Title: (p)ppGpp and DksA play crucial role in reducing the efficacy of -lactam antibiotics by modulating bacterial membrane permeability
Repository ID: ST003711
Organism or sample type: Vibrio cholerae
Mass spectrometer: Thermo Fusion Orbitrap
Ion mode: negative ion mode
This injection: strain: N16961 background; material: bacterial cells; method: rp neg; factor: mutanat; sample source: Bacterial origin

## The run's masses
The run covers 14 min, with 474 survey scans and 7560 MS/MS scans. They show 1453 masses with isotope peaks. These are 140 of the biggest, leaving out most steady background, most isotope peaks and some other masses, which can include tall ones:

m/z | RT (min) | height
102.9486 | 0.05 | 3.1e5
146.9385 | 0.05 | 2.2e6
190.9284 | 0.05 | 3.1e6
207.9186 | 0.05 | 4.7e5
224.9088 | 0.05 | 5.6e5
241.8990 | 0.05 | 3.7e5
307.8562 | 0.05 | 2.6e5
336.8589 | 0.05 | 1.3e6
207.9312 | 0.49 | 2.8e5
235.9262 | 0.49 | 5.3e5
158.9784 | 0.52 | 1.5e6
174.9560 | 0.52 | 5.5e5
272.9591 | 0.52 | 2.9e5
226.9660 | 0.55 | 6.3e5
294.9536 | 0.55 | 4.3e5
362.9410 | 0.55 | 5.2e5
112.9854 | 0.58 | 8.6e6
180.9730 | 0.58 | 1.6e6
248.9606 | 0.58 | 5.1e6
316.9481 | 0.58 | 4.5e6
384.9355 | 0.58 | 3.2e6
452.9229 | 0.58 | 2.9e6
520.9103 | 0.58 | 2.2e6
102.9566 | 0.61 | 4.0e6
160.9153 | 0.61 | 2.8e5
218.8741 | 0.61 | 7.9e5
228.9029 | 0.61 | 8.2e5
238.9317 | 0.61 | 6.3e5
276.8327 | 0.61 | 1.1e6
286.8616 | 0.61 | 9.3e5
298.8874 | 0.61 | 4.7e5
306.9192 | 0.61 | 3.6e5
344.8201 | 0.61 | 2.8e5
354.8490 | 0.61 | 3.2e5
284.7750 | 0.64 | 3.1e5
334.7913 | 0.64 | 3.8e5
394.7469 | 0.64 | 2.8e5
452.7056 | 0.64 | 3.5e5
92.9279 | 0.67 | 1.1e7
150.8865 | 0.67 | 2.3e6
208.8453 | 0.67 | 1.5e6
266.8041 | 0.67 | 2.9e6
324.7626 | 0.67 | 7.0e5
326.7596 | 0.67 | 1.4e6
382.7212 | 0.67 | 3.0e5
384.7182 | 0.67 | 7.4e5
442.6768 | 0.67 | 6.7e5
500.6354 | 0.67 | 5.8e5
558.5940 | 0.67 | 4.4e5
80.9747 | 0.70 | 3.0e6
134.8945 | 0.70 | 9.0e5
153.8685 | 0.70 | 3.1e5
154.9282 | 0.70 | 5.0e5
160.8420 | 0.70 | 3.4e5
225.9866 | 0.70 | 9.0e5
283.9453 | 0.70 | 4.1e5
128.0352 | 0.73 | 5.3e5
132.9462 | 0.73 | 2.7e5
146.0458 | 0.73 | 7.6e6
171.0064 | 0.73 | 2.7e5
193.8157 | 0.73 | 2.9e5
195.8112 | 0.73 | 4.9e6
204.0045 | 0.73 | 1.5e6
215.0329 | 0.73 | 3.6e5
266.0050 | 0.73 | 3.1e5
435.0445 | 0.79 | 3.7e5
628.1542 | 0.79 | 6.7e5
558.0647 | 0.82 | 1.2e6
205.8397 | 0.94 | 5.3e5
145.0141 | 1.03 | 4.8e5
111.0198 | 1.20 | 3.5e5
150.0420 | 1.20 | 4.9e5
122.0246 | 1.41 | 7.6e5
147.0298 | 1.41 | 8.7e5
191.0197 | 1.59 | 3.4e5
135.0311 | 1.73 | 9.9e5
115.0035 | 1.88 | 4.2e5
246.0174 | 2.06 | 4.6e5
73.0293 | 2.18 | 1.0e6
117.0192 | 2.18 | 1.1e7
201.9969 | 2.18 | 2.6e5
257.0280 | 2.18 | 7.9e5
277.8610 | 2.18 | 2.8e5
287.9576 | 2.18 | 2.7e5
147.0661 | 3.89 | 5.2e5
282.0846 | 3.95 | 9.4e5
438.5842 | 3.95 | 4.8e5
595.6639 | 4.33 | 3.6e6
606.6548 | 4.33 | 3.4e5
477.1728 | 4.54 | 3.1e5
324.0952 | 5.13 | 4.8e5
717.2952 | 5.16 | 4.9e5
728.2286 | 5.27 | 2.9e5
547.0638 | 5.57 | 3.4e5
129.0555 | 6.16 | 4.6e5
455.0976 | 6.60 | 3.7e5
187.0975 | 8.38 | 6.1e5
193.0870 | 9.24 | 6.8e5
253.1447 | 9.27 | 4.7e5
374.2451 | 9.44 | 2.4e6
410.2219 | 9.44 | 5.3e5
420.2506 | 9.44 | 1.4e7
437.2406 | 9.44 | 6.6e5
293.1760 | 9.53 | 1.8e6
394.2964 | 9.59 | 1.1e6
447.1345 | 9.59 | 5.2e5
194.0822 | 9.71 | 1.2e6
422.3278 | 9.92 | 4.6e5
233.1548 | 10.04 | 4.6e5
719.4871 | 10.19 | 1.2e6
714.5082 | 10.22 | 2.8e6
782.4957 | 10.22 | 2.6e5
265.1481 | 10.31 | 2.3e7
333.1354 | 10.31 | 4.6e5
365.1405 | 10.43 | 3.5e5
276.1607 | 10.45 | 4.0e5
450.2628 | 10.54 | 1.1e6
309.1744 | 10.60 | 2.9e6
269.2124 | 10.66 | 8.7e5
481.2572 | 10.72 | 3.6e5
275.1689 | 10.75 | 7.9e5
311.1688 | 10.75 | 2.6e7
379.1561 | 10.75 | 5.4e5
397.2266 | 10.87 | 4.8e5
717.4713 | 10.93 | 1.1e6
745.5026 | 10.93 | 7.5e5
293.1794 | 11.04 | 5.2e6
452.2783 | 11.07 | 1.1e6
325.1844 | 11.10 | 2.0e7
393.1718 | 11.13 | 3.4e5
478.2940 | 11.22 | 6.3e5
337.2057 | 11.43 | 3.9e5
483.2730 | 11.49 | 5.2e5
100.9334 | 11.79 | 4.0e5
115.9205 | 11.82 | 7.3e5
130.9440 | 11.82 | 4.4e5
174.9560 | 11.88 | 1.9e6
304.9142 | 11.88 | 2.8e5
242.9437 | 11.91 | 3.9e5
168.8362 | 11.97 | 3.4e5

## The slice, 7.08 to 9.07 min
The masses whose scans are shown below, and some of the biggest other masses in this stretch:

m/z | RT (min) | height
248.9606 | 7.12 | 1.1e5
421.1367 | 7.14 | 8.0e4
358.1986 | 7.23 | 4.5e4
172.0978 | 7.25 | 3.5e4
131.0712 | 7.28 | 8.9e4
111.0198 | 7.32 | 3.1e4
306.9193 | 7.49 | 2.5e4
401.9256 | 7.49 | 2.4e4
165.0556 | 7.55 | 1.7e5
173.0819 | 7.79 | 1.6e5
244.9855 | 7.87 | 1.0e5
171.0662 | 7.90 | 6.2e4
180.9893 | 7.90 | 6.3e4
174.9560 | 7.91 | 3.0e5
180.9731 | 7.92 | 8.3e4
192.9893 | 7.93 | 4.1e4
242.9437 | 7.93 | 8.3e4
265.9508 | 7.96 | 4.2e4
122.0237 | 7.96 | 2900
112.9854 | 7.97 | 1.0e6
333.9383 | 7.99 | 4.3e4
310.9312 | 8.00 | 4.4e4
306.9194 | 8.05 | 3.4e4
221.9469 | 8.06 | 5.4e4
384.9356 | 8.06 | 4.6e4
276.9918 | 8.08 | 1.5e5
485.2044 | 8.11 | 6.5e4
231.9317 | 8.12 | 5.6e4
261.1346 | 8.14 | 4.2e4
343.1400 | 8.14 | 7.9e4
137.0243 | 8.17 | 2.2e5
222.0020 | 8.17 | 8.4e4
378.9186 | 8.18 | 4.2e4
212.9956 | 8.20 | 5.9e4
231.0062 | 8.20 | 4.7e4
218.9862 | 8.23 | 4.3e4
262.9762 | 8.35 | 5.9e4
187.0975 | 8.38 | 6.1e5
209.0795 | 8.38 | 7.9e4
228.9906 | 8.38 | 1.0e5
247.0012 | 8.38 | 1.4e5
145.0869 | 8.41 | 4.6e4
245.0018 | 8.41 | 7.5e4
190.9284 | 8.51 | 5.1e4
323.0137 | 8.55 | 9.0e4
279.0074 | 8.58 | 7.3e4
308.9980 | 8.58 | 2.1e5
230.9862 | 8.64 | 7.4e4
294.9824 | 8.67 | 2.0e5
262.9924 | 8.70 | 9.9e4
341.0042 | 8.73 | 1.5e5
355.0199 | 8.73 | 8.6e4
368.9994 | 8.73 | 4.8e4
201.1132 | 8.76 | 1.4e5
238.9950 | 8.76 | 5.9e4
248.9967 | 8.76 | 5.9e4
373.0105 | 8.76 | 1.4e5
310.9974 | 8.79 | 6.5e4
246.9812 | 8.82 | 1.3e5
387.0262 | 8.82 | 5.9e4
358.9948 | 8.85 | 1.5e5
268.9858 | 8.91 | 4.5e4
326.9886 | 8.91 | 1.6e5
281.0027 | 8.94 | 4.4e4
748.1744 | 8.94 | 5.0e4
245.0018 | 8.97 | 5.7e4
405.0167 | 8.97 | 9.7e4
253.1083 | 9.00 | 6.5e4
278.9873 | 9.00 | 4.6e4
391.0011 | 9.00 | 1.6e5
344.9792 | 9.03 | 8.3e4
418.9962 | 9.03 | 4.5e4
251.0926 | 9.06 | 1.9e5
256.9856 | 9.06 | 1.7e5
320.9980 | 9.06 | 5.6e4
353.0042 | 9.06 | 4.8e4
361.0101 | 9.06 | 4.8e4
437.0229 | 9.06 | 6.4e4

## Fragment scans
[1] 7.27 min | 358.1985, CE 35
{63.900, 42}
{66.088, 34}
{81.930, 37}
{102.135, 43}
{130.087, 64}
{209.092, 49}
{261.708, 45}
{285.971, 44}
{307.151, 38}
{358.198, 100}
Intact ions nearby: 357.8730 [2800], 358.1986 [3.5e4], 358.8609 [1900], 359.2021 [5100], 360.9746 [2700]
The ion is C16H28N3O6-. A better scan would help confirm this.

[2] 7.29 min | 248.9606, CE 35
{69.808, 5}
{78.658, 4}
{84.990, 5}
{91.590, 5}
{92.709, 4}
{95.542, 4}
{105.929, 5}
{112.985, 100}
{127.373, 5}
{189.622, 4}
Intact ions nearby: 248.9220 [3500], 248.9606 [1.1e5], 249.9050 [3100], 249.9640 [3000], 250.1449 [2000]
Reads as inorganic or metal-containing ion. A better scan would help confirm this.

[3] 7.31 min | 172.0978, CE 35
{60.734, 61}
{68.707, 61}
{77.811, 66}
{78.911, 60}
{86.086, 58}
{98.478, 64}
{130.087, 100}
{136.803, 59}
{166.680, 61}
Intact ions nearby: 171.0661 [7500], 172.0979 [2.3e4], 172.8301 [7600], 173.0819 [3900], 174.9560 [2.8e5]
Likely formula C8H15NO3 ([M-H]-, ion C8H14NO3-). Much of the strong signal is not assigned to this ion.

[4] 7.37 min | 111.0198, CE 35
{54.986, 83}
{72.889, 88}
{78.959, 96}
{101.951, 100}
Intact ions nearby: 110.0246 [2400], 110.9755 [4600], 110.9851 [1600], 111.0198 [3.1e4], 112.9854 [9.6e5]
Reads as inorganic or metal-containing ion.

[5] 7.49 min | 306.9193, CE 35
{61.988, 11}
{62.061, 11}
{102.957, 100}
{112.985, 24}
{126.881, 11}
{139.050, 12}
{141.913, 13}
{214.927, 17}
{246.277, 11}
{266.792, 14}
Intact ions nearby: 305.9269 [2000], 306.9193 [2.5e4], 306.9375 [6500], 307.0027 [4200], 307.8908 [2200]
Likely salt cluster ion: C4H4O8ClNa4-.

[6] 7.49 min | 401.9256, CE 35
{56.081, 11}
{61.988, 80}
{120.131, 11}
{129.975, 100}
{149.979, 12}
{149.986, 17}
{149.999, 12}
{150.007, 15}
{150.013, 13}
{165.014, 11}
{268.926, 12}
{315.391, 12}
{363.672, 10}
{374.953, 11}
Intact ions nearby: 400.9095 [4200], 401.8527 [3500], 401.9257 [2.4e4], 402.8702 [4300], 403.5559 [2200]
Likely salt cluster ion: C5H5NO13Na5-.

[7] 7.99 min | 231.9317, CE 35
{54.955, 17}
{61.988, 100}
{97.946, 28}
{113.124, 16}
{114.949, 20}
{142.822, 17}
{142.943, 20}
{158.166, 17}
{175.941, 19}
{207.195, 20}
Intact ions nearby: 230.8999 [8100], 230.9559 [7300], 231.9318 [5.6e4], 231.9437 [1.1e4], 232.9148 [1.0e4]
Reads as inorganic or metal-containing ion. A better scan would help confirm this.

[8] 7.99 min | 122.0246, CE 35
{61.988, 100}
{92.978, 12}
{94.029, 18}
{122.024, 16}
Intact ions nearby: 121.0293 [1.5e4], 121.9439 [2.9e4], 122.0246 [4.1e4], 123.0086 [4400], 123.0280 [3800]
Tentative composition C6H4NO2-. A better scan would help confirm this. Much of the strong signal is not assigned to this ion.

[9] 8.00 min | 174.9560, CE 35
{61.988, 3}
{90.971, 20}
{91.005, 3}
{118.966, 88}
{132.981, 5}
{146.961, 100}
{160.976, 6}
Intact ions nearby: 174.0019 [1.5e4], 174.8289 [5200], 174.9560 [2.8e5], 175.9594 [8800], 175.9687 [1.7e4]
Likely calcium adduct ion: CaC3H3O6-.

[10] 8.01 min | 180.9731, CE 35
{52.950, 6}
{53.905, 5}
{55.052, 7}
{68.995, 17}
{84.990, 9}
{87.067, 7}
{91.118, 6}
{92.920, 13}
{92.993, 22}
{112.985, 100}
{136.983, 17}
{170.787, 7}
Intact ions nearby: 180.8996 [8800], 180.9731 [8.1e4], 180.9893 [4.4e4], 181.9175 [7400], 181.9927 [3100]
[M-H+HCOONa]- of C2HF3O2, probably Trifluoroacetic acid, O=C(O)C(F)(F)F. This ion alone may not settle the call.
Peaks: 68.995: CF3-; 84.990: CF3O- loss of C2HNaO3; 112.985: C2F3O2- loss of CHNaO2; 136.983: C2HF3NaO2- loss of CO2

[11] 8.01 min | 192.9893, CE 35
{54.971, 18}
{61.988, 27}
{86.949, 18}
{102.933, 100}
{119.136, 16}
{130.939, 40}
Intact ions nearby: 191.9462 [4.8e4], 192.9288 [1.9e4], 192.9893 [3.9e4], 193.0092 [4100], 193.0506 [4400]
Reads as inorganic or metal-containing ion. A better scan would help confirm this.

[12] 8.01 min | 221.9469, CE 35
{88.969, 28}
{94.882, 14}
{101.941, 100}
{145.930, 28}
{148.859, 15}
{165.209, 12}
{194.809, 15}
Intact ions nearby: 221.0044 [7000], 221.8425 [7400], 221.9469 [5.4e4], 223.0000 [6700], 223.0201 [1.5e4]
Likely iron adduct ion: FeC4H6O7-.

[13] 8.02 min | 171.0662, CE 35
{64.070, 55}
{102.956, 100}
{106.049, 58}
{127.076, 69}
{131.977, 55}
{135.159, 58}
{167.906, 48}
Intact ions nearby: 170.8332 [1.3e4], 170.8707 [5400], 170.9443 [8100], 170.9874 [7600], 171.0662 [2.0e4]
The ion is C8H11O4-. A better scan would help confirm this. Much of the strong signal is not assigned to this ion. The spectrum may be mixed.

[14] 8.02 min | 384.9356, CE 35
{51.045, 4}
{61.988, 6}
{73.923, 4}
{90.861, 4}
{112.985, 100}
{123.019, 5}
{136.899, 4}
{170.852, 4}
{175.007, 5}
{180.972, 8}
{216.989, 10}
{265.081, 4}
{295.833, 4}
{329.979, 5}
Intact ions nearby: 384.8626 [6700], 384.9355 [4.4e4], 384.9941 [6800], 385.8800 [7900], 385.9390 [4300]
Reads as inorganic or metal-containing ion.

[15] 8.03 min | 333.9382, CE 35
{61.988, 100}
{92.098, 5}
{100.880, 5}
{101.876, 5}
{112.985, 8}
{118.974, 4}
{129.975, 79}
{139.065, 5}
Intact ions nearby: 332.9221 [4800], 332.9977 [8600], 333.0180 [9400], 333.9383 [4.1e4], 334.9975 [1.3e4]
Likely salt cluster ion: C4H4NO11Na4-.

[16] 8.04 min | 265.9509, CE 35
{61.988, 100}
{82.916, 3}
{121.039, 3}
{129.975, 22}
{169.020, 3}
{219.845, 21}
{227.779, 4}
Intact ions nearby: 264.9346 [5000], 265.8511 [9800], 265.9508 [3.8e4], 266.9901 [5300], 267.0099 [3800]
Likely salt cluster ion: C3H3NO9Na3-.

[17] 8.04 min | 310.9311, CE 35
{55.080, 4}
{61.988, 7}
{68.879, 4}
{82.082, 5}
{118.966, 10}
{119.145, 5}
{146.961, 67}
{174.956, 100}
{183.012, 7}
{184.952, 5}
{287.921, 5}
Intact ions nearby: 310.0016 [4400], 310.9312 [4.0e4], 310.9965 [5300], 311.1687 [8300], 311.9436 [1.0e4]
Reads as inorganic or metal-containing ion.

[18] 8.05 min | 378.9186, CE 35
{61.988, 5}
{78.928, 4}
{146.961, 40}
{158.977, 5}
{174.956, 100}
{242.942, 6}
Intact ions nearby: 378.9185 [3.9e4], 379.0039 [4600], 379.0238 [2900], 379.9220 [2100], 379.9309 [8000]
Reads as inorganic or metal-containing ion. A better scan would help confirm this.

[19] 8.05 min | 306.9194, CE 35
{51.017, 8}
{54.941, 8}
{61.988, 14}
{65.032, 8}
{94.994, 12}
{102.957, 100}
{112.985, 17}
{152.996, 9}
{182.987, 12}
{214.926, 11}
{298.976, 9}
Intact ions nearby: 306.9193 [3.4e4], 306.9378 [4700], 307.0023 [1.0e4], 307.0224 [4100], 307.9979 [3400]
Reads as inorganic or metal-containing ion.

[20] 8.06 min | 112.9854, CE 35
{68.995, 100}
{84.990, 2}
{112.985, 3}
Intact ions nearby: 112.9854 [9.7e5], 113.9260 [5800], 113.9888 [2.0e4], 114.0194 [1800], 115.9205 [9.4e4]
[M-H]- of C2HF3O2, probably Trifluoroacetic acid, O=C(O)C(F)(F)F.
Structure candidates for C2HF3O2 [M-H]-, most likely first: Trifluoroacetic acid, O=C(O)C(F)(F)F, p=81%; other, p=19%
Peaks: 68.995: CF3- loss of CO2; 112.985: C2F3O2- (precursor)

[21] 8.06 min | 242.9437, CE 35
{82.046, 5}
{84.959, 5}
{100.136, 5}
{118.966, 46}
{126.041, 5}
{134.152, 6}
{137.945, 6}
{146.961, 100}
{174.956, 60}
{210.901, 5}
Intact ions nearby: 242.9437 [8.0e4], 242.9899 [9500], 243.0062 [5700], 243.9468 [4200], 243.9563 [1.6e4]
Reads as inorganic or metal-containing ion. A better scan would help confirm this.

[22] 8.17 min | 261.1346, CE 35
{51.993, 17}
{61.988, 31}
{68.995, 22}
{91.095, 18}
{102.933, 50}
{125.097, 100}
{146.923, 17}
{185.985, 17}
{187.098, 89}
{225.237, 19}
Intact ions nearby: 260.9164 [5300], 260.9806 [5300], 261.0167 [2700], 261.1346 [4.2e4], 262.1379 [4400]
The ion is C12H21O6-. Much of the strong signal is not assigned to this ion.

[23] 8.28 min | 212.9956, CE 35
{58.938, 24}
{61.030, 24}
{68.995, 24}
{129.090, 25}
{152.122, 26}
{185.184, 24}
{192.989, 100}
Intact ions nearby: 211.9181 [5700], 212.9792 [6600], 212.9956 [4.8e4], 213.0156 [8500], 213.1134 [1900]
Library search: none. Formula: undetermined. Mass differences fit HF to 192.989.

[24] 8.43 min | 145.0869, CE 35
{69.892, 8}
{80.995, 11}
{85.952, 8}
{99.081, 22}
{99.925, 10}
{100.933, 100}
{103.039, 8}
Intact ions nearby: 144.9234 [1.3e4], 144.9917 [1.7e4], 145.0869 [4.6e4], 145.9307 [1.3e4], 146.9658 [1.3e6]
Tentative composition C7H13O3-. A better scan would help confirm this. Much of the strong signal is not assigned to this ion.

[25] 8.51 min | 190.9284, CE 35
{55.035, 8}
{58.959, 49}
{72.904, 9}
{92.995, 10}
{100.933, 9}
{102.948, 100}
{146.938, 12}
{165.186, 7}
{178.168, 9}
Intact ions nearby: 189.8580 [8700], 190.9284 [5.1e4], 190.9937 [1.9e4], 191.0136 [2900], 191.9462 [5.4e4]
Reads as inorganic or metal-containing ion.

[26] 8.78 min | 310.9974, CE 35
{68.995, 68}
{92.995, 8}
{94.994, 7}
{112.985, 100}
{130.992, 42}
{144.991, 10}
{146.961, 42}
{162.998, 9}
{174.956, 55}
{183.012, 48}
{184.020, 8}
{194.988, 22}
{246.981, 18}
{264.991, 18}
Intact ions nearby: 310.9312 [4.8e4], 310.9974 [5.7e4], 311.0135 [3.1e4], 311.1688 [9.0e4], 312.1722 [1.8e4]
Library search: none. Formula: undetermined. The spectrum may be mixed.

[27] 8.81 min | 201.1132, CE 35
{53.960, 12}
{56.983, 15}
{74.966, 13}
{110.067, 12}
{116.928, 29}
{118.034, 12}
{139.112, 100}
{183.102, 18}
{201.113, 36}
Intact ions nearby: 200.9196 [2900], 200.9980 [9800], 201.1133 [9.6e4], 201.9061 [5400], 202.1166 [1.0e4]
Likely formula C10H18O4 ([M-H]-, ion C10H17O4-). A better scan would help confirm this.
Structure candidates for C10H18O4 [M-H]-, most likely first: Sebacic acid, O=C(O)CCCCCCCCC(=O)O, p=25%; 4,5-dimethyloctanedioic acid, CC(CCC(=O)O)C(C)CCC(=O)O, p=5%; other, p=70%
Peaks: 139.112: C9H15O- loss of CH2O3; 183.102: C10H15O3- loss of H2O; 201.113: C10H17O4- (precursor)

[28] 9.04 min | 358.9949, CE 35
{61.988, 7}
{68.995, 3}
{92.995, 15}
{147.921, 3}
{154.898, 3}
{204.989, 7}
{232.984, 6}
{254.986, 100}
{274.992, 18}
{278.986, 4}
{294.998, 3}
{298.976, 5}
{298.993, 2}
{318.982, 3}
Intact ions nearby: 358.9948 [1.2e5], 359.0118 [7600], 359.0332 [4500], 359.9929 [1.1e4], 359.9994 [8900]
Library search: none. Candidate ion formulas, none certain: C15H7ClF3O5- 0.15.

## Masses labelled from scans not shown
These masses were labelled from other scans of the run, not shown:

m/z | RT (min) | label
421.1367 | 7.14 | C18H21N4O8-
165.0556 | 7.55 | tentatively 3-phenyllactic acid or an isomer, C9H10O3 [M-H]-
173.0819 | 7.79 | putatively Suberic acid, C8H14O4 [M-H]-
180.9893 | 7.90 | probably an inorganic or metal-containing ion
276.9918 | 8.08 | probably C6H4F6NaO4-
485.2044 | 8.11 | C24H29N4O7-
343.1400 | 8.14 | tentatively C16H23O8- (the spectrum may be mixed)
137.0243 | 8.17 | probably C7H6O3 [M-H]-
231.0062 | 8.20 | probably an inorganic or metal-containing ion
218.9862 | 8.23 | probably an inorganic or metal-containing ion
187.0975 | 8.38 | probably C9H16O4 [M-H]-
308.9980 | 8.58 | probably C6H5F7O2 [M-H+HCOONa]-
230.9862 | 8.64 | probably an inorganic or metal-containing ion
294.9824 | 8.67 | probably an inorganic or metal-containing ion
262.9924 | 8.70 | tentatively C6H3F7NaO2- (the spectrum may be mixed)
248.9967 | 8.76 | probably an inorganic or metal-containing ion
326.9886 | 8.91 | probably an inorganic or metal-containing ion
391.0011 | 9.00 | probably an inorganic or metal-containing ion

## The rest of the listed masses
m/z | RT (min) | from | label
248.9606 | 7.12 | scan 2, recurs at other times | probably an inorganic or metal-containing ion (perhaps background, or a peak's tail)
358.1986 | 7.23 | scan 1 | probably C16H28N3O6-
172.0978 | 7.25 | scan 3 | probably C8H15NO3 [M-H]- (the spectrum may be mixed)
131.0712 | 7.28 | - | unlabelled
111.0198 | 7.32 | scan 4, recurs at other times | probably an inorganic or metal-containing ion (perhaps background, or a peak's tail)
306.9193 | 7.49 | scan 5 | probably a salt cluster ion
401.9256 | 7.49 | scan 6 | probably a salt cluster ion
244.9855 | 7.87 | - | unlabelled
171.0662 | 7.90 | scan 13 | probably C8H11O4- (the spectrum may be mixed)
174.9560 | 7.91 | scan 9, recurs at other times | probably a calcium adduct ion (perhaps background, or a peak's tail)
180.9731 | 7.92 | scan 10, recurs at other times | likely Trifluoroacetic acid, C2HF3O2 [M-H+HCOONa]-, usually a lab contaminant (perhaps background, or a peak's tail)
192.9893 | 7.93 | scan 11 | probably an inorganic or metal-containing ion
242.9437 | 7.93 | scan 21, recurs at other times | probably an inorganic or metal-containing ion (perhaps background, or a peak's tail)
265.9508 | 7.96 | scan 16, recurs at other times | probably a salt cluster ion (perhaps background, or a peak's tail)
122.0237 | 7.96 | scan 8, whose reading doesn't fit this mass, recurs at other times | unlabelled (perhaps background, or a peak's tail)
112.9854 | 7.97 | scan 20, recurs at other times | likely Trifluoroacetic acid, C2HF3O2 [M-H]-, usually a lab contaminant (perhaps background, or a peak's tail)
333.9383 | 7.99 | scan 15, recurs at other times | probably a salt cluster ion (perhaps background, or a peak's tail)
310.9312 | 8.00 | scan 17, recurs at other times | probably an inorganic or metal-containing ion (perhaps background, or a peak's tail)
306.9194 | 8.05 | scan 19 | probably an inorganic or metal-containing ion
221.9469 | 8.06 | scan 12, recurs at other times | probably an iron adduct ion (perhaps background, or a peak's tail)
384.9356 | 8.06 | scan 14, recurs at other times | probably an inorganic or metal-containing ion (perhaps background, or a peak's tail)
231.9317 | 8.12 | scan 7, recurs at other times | probably an inorganic or metal-containing ion (perhaps background, or a peak's tail)
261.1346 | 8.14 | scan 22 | probably C12H21O6- (the spectrum may be mixed)
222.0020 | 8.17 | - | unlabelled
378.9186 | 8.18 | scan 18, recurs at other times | probably an inorganic or metal-containing ion (perhaps background, or a peak's tail)
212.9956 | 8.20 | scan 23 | unlabelled
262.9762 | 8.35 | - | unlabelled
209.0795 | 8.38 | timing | probably [M+Na-2H]- of the molecule that gives 187.0975 (C9H16O4)
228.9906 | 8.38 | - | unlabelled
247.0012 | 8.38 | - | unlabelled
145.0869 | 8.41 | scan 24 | tentatively C7H13O3- (the spectrum may be mixed)
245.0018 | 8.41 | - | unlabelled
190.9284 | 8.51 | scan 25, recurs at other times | probably an inorganic or metal-containing ion (perhaps background, or a peak's tail)
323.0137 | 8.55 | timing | probably [M-H+CH3COONa]- of the molecule that gives 308.9980 (C6H5F7O2)
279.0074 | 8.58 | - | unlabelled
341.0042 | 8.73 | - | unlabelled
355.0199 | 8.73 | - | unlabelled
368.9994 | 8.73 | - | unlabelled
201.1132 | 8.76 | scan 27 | probably C10H18O4 [M-H]-
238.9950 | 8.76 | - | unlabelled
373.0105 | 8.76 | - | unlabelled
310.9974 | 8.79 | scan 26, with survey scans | probably an isotope peak of 308.9980
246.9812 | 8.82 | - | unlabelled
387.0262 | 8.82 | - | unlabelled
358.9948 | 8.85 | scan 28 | unlabelled
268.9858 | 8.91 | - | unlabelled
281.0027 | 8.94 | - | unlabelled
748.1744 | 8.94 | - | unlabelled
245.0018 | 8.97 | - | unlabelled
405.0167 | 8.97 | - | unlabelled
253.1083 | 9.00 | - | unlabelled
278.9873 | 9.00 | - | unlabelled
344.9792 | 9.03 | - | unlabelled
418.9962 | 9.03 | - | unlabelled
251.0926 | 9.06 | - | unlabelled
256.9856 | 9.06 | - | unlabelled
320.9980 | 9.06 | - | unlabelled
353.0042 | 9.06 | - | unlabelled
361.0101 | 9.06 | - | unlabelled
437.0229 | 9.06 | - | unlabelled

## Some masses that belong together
- At 8.38 min, 2 masses probably come from one molecule, C9H16O4: 187.0975 [M-H]- and 209.0795 [M+Na-2H]-.
- At 8.58 min, 2 masses probably come from one molecule, C6H5F7O2: 308.9980 [M-H+HCOONa]- and 323.0137 [M-H+CH3COONa]-.